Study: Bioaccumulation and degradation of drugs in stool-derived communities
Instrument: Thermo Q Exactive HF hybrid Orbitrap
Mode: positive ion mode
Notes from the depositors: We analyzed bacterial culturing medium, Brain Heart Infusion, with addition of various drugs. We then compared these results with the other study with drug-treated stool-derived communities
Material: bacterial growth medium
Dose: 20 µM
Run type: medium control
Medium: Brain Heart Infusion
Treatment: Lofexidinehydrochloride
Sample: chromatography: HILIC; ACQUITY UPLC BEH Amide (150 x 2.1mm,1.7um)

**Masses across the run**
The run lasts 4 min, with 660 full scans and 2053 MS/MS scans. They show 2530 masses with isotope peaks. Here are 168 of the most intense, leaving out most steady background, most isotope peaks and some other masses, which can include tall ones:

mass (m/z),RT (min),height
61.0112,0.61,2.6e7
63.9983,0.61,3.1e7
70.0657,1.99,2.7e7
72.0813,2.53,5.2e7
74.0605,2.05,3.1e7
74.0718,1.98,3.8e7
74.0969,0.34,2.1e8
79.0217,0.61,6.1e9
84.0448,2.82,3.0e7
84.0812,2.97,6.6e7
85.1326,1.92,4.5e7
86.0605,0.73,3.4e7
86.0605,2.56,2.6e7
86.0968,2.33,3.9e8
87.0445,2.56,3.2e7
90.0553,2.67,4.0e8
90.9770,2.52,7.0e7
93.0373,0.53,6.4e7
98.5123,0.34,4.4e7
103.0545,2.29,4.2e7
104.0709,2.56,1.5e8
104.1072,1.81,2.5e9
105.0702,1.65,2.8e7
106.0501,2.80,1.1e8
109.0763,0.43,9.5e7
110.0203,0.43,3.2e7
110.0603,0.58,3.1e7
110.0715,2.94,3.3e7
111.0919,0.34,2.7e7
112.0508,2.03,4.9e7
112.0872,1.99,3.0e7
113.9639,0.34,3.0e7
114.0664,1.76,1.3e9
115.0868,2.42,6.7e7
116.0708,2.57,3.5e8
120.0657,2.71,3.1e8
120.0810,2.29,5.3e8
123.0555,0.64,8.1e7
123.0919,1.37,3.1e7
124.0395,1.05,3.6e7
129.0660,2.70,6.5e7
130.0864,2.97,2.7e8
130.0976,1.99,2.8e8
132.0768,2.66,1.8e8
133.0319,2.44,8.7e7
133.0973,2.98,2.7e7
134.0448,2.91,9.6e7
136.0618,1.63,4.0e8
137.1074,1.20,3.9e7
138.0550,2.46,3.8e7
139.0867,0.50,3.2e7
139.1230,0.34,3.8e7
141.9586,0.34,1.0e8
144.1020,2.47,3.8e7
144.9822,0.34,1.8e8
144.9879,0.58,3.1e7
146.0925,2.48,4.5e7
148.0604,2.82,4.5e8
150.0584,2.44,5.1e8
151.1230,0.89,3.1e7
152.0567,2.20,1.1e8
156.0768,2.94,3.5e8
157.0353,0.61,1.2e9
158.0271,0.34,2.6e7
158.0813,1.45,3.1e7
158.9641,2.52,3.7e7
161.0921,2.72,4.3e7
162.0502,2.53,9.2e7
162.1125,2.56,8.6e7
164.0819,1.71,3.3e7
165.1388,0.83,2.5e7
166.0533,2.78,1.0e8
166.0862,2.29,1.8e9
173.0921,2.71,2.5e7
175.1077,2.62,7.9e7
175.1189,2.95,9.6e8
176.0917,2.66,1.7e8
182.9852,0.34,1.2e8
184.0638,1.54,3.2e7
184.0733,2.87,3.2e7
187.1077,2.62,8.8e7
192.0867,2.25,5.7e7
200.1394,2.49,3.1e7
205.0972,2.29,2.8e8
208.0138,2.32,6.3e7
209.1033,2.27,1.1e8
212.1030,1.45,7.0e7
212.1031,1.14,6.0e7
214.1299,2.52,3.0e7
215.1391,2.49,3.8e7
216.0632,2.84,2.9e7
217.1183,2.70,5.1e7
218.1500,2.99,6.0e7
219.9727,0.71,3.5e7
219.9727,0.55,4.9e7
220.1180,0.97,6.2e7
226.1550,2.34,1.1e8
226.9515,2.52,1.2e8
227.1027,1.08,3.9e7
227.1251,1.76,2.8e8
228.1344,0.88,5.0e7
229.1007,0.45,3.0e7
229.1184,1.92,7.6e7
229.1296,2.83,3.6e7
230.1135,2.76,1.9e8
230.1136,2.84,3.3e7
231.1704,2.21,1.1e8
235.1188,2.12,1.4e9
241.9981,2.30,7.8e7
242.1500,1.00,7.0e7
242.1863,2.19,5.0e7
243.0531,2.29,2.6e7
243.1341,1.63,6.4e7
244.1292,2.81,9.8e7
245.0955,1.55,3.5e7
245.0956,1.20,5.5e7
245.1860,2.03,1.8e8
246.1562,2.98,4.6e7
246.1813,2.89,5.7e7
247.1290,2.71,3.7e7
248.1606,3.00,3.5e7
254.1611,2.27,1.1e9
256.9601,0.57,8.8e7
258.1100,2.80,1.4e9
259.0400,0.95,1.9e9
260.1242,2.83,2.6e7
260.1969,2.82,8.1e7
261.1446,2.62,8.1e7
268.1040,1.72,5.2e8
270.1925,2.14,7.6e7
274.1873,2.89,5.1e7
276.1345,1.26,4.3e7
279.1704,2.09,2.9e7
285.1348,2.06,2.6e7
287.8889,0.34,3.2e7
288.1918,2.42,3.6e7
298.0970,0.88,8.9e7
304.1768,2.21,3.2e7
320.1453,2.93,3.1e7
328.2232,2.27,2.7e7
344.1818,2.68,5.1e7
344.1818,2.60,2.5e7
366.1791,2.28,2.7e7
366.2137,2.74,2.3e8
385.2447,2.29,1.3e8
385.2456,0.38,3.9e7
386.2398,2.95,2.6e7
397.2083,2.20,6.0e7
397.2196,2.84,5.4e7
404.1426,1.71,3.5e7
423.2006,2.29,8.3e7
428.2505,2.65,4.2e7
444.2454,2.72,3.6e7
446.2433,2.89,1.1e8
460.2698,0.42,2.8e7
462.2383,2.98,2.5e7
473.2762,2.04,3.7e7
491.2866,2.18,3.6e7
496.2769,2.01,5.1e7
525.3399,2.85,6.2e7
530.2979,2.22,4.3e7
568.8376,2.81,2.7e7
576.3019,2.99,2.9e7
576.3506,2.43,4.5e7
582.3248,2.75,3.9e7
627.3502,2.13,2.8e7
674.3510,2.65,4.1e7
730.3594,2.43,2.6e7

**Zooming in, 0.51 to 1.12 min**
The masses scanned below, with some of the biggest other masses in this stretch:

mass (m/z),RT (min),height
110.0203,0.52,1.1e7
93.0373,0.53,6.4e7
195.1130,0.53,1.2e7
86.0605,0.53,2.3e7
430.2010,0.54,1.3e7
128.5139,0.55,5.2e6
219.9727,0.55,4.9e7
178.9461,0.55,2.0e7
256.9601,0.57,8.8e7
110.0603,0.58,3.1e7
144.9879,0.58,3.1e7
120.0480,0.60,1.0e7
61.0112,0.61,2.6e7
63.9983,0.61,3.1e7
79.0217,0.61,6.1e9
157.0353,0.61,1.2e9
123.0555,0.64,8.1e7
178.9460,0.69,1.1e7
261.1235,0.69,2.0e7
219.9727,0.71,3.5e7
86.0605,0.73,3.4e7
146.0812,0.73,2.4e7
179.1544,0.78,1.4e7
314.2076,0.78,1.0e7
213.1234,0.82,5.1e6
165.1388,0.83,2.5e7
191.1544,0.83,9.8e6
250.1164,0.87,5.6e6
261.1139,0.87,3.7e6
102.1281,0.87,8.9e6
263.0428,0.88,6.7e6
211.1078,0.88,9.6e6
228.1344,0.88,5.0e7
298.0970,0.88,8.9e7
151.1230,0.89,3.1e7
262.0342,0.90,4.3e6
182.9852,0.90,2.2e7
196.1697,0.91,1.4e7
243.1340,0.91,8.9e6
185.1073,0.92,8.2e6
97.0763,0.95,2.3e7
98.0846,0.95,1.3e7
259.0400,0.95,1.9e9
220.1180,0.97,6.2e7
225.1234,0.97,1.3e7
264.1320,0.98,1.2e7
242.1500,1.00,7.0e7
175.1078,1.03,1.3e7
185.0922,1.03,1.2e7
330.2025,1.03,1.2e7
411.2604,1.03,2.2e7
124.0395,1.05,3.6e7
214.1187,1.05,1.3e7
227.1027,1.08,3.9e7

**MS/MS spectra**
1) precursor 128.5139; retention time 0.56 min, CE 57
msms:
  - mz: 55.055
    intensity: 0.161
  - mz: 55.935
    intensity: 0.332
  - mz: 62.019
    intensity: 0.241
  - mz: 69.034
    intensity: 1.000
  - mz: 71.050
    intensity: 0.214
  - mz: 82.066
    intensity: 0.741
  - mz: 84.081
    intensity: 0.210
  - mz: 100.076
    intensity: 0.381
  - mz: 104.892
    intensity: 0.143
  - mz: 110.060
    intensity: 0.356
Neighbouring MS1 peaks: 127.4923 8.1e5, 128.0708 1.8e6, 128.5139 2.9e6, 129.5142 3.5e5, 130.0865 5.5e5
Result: No confident formula. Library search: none.

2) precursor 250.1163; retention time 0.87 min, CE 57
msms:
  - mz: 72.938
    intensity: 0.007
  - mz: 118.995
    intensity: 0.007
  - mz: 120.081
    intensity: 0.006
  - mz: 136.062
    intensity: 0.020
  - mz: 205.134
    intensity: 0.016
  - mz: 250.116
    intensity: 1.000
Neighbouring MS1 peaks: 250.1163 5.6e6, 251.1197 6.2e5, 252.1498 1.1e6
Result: The ion is C10H17N3NaO3+. This ion alone may not settle the call.

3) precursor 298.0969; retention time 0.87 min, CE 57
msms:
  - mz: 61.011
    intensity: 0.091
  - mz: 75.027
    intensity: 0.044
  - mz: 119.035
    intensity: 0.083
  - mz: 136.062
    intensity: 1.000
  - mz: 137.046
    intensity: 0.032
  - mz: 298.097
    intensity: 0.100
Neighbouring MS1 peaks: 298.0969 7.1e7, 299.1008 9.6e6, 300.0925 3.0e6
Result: Neutral formula C11H15N5O3S ([M+H]+); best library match 5'-methylthioadenosine, SMILES CSCC1OC(n2cnc3c(N)ncnc32)C(O)C1O. (Nucleosides, nucleotides, and analogues / 5-deoxyribonucleosides)

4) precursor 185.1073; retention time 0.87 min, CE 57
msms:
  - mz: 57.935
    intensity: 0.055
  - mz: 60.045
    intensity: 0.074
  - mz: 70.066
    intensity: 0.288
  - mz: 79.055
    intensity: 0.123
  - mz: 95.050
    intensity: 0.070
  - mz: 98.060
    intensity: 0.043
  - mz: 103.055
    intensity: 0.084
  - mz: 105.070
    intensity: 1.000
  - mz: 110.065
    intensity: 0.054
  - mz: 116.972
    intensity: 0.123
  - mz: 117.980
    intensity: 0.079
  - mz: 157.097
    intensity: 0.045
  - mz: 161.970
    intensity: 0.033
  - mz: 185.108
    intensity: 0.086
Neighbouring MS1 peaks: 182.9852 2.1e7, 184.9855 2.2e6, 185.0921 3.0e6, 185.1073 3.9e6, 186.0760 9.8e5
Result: Ion C12H13N2+, likely [M]+ of C12H13N2; structure open.
Chance of each structure for C12H13N2 [M]+: 1-[(3-methylphenyl)methyl]pyrazin-1-ium, Cc1cccc(C[n+]2ccncc2)c1 (43%); 1-[(4-methylphenyl)methyl]pyrazin-1-ium, Cc1ccc(C[n+]2ccncc2)cc1 (14%); 1-[(2-methylphenyl)methyl]pyrazin-1-ium, Cc1ccccc1C[n+]1ccncc1 (7%); 1-(2-phenylethyl)pyrazin-1-ium, c1ccc(CC[n+]2ccncc2)cc1 (4%); other (32%)

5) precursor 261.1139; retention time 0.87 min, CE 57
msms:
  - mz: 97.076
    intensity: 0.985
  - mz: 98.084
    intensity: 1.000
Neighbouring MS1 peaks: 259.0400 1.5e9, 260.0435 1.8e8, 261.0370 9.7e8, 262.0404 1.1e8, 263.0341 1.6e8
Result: By mass alone: 97.076 C5H9N2+. No confident formula. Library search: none. The spectrum may be mixed.

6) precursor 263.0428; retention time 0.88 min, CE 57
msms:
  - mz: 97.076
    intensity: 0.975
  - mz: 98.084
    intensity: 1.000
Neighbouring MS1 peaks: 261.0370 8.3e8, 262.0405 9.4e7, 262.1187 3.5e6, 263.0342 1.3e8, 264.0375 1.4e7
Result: By mass alone: 97.076 C5H9N2+. Ranked ion formulas (unconfirmed): C8H12N2O6P+, score 0.35; C11H11N4S2+, score 0.16. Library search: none. The spectrum may be mixed.

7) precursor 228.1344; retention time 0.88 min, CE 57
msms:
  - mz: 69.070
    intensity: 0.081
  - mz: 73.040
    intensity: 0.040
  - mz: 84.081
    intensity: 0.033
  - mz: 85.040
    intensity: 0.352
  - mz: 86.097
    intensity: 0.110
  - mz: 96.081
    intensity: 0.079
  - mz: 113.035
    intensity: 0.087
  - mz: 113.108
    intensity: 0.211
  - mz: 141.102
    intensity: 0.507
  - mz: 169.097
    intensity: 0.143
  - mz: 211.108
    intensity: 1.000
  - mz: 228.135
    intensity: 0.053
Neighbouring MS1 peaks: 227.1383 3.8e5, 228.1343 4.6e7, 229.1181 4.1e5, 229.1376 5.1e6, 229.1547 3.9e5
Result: Ion C10H18N3O3+, likely [M+H]+ of C10H17N3O3; structure open. Class: Carboxylic acids and derivatives.
Chance of each structure for C10H17N3O3 [M+H]+: Cordycedipeptide A, CCC(C)C1NC(=O)C(CC(N)=O)NC1=O (39%); CC(C)CC1NC(=O)C(CC(N)=O)NC1=O (20%); other (41%)

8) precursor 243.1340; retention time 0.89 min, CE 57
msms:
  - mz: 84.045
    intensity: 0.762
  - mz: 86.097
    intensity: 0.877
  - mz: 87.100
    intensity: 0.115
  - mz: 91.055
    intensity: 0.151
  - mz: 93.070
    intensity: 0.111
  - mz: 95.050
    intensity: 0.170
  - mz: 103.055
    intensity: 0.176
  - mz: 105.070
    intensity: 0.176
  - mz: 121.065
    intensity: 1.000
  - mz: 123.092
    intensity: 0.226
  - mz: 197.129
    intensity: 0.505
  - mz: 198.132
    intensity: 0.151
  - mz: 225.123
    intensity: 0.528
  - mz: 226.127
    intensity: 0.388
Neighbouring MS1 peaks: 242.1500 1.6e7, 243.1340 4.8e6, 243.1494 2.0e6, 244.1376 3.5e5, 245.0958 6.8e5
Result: Ion C11H19N2O4+, likely [M+H]+ of C11H18N2O4; structure open.
Chance of each structure for C11H18N2O4 [M+H]+: CC(C)CC1NC(=O)C(CCC(=O)O)NC1=O (48%); 3-(5-butan-2-yl-3,6-dioxopiperazin-2-yl)propanoic acid, CCC(C)C1NC(=O)C(CCC(=O)O)NC1=O (4%); other (48%)

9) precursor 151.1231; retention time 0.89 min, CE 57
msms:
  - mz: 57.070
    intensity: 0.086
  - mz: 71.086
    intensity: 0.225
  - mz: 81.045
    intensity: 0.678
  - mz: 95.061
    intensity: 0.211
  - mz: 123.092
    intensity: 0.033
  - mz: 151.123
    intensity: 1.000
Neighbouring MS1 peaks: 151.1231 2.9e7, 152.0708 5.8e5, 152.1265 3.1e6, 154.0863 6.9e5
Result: The ion is C9H15N2+.

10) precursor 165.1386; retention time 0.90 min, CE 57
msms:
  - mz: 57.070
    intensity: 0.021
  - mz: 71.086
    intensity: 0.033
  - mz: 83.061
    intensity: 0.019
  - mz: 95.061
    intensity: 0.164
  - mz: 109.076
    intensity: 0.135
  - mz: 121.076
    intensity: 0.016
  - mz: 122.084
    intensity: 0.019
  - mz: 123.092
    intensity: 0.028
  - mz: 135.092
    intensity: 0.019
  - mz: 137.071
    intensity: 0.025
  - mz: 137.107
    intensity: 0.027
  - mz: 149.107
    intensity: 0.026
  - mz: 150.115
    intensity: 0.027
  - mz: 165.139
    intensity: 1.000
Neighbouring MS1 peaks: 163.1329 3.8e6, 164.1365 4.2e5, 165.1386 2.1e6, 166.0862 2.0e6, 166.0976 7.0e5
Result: The ion is C10H17N2+.

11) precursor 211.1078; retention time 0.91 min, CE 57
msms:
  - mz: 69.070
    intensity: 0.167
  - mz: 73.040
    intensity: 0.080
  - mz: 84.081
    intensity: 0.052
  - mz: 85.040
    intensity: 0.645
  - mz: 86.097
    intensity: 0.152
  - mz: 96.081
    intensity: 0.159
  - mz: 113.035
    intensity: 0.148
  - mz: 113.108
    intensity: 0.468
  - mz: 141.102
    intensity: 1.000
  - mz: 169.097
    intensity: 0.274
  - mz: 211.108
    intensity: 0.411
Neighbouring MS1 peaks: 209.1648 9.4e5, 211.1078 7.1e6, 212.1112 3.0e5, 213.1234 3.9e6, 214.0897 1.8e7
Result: Comes out with scan 7, and together they fit one molecule, C10H17N3O3, as [M+H]+ there and [M+H-NH3]+ here. So this ion is probably C10H15N2O3+.

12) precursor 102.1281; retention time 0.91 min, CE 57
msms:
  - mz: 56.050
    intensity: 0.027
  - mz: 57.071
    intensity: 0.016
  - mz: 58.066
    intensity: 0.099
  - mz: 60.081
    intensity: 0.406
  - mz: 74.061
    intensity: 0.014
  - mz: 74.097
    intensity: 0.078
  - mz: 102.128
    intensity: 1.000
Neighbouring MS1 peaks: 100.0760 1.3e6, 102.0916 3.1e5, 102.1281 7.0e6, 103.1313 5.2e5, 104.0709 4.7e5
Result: The ion is C6H16N+. Class: Organonitrogen compounds.

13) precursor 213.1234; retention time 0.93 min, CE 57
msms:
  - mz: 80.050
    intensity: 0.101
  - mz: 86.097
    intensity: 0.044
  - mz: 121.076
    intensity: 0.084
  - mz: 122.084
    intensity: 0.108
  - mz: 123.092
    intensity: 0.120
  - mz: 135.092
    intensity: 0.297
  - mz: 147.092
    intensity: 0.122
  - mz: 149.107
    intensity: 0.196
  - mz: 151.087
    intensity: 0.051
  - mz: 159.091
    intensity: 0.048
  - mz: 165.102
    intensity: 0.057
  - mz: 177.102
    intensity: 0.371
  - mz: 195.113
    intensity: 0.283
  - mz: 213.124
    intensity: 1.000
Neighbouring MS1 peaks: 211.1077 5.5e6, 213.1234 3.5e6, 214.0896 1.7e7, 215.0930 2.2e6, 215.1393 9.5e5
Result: The ion is C10H17N2O3+. Class: Diazines.

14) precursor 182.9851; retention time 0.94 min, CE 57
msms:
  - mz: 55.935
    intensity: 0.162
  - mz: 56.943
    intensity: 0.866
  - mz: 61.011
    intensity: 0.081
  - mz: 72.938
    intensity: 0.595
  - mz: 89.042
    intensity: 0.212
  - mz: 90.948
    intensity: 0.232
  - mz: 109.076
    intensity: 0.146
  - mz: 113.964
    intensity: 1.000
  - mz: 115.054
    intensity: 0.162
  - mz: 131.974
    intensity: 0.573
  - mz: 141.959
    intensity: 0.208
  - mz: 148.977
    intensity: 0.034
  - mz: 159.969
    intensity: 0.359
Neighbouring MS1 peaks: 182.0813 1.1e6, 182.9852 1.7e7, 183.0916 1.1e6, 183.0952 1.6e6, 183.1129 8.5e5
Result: Likely inorganic or metal-containing ion.

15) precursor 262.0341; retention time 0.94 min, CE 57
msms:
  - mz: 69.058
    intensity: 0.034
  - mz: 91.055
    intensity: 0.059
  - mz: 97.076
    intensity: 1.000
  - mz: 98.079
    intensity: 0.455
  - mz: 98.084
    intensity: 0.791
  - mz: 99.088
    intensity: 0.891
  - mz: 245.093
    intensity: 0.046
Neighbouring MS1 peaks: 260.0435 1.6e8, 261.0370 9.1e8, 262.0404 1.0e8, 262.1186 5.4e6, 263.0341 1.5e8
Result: No confident formula. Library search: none. The spectrum may be mixed.

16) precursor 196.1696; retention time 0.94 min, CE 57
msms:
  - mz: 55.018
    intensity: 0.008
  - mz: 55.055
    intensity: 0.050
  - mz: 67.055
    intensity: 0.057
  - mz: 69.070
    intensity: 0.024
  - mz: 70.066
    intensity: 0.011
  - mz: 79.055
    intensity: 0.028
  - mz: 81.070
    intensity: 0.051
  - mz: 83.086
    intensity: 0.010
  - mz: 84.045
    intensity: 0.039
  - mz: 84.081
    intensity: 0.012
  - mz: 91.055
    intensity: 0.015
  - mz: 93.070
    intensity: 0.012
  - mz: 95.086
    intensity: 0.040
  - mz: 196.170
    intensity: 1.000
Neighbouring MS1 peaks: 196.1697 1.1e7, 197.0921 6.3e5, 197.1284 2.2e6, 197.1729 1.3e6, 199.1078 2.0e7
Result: Ion C12H22NO+, likely [M+H]+ of C12H21NO; structure open.
Chance of each structure for C12H21NO [M+H]+: 5-[(E)-oct-1-enyl]pyrrolidin-2-one, CCCCCCC=CC1CCC(=O)N1 (16%); other (84%)

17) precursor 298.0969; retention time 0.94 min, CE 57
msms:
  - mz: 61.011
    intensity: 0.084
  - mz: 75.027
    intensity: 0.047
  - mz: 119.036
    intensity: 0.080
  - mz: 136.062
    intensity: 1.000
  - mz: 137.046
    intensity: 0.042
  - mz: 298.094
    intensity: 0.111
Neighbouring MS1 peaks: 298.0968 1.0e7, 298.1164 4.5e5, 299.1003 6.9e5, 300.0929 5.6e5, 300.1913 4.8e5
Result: Putatively 5'-methylthioadenosine (C11H15N5O3S, [M+H]+): CSCC1OC(n2cnc3c(N)ncnc32)C(O)C1O. Belongs to 5-deoxyribonucleosides.

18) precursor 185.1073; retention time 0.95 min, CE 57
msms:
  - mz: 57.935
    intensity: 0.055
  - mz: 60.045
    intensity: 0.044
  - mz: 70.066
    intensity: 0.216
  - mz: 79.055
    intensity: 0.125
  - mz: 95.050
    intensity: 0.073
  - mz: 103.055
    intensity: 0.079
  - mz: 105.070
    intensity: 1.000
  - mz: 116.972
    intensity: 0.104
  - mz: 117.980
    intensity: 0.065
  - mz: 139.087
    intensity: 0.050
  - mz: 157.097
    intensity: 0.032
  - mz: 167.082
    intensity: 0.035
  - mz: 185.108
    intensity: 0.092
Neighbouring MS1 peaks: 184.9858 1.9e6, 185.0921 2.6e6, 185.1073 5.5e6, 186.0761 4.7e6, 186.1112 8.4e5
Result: Ion C12H13N2+, likely [M]+ of C12H13N2; structure open.
Chance of each structure for C12H13N2 [M]+: 1-[(3-methylphenyl)methyl]pyrazin-1-ium, Cc1cccc(C[n+]2ccncc2)c1 (43%); 1-[(4-methylphenyl)methyl]pyrazin-1-ium, Cc1ccc(C[n+]2ccncc2)cc1 (14%); 1-[(2-methylphenyl)methyl]pyrazin-1-ium, Cc1ccccc1C[n+]1ccncc1 (7%); 1-(2-phenylethyl)pyrazin-1-ium, c1ccc(CC[n+]2ccncc2)cc1 (4%); other (32%)

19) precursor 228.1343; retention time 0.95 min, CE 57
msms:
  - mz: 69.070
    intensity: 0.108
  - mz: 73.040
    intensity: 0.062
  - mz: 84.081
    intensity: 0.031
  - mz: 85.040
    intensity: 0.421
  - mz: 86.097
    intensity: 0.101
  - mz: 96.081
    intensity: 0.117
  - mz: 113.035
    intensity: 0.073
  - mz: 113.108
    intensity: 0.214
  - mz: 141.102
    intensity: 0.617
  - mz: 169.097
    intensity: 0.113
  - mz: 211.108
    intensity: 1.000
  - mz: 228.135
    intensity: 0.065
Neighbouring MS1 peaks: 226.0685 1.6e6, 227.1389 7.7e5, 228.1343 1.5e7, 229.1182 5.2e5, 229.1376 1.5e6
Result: Ion C10H18N3O3+, likely [M+H]+ of C10H17N3O3; structure open. Class: Carboxylic acids and derivatives.
Chance of each structure for C10H17N3O3 [M+H]+: Cordycedipeptide A, CCC(C)C1NC(=O)C(CC(N)=O)NC1=O (39%); CC(C)CC1NC(=O)C(CC(N)=O)NC1=O (20%); other (41%)

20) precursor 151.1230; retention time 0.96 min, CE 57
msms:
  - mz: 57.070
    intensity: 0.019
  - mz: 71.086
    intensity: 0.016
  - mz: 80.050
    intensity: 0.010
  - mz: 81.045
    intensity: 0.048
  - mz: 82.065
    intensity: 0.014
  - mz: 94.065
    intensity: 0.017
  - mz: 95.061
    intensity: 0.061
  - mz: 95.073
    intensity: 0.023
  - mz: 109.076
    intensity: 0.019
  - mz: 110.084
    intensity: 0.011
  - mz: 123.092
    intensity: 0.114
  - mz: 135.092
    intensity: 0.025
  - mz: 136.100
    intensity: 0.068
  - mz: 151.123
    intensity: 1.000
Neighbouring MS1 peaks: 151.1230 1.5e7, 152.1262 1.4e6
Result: The ion is C9H15N2+.
Chance of each structure for C9H14N2 [M+H]+: 2,5-diethyl-3-methylpyrazine, CCc1cnc(CC)c(C)n1 (18%); Diethylmethyl pyrazine, CCc1ncc(C)nc1CC (10%); 3,5-diethyl-2-methylpyrazine, CCc1cnc(C)c(CC)n1 (7%); 2-ethyl-3,5,6-trimethylpyrazine, CCc1nc(C)c(C)nc1C (4%); other (61%)

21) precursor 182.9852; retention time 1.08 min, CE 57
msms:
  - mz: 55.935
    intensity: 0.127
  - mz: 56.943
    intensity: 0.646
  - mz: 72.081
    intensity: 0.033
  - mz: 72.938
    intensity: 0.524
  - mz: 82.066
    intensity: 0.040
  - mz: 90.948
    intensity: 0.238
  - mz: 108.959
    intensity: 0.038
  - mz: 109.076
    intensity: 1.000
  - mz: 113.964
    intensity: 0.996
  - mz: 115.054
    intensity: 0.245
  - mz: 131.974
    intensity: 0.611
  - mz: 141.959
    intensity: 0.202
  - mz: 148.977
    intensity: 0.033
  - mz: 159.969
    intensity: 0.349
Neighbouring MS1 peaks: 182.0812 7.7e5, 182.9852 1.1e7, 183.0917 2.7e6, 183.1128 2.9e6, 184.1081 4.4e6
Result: Likely inorganic or metal-containing ion.

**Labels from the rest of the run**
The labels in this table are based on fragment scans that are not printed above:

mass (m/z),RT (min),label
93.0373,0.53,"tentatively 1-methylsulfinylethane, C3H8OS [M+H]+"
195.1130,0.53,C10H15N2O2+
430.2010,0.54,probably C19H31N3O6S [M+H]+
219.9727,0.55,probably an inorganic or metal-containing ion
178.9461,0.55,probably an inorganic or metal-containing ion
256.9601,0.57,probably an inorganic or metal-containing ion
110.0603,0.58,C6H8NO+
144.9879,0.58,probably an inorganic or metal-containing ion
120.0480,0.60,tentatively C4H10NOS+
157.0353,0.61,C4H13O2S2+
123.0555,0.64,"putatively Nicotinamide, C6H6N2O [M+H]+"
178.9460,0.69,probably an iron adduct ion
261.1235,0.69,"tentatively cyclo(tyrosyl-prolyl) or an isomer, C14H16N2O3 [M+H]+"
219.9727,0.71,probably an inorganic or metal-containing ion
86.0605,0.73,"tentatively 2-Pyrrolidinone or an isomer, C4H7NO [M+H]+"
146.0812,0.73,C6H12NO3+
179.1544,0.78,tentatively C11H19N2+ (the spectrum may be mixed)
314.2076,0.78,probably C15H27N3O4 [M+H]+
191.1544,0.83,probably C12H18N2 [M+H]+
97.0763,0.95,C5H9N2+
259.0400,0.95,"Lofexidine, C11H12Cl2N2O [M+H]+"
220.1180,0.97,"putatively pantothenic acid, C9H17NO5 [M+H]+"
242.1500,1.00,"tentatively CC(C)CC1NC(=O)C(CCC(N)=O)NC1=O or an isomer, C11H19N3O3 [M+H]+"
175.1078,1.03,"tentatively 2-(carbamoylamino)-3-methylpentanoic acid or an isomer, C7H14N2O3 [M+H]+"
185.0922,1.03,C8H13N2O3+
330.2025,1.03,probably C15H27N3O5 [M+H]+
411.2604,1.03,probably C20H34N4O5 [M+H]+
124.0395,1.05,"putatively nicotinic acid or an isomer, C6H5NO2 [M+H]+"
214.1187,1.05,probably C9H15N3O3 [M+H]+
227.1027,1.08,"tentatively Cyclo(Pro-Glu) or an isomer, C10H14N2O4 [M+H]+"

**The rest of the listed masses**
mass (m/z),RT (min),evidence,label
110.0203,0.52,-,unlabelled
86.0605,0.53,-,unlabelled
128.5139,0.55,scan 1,unlabelled
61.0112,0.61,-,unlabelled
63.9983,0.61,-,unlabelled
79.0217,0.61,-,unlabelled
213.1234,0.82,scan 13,C10H17N2O3+
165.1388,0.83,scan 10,C10H17N2+
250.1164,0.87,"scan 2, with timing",probably [M+Na]+ of the molecule that gives 228.1344 (C10H17N3O3)
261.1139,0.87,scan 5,unlabelled
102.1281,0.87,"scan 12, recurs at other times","C6H16N+ (perhaps background, or a peak's tail)"
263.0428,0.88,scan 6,unlabelled
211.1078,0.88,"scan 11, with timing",probably [M+H-NH3]+ of the molecule that gives 228.1344 (C10H17N3O3)
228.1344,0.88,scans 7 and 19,probably C10H17N3O3 [M+H]+
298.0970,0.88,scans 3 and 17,"putatively 5'-methylthioadenosine, C11H15N5O3S [M+H]+"
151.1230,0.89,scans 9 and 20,C9H15N2+
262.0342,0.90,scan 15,unlabelled
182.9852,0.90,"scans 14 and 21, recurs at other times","probably an inorganic or metal-containing ion (perhaps background, or a peak's tail)"
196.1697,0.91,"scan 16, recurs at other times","probably C12H21NO [M+H]+ (perhaps background, or a peak's tail)"
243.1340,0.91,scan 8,probably C11H18N2O4 [M+H]+
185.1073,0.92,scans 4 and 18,probably C12H13N2 [M]+
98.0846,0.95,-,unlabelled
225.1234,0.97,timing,probably [M+H-NH3]+ of the molecule that gives 242.1500 (tentatively CC(C)CC1NC(=O)C(CCC(N)=O)NC1=O or an isomer)
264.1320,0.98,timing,probably [M+Na]+ of the molecule that gives 242.1500 (tentatively CC(C)CC1NC(=O)C(CCC(N)=O)NC1=O or an isomer)

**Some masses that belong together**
- At 0.88 min, 3 masses probably come from one molecule, C10H17N3O3: 228.1344 [M+H]+, 250.1164 [M+Na]+ and 211.1078 [M+H-NH3]+.
- At 1.00 min, 3 masses probably come from one molecule, tentatively CC(C)CC1NC(=O)C(CCC(N)=O)NC1=O or an isomer (C11H19N3O3): 242.1500 [M+H]+, 264.1320 [M+Na]+ and 225.1234 [M+H-NH3]+.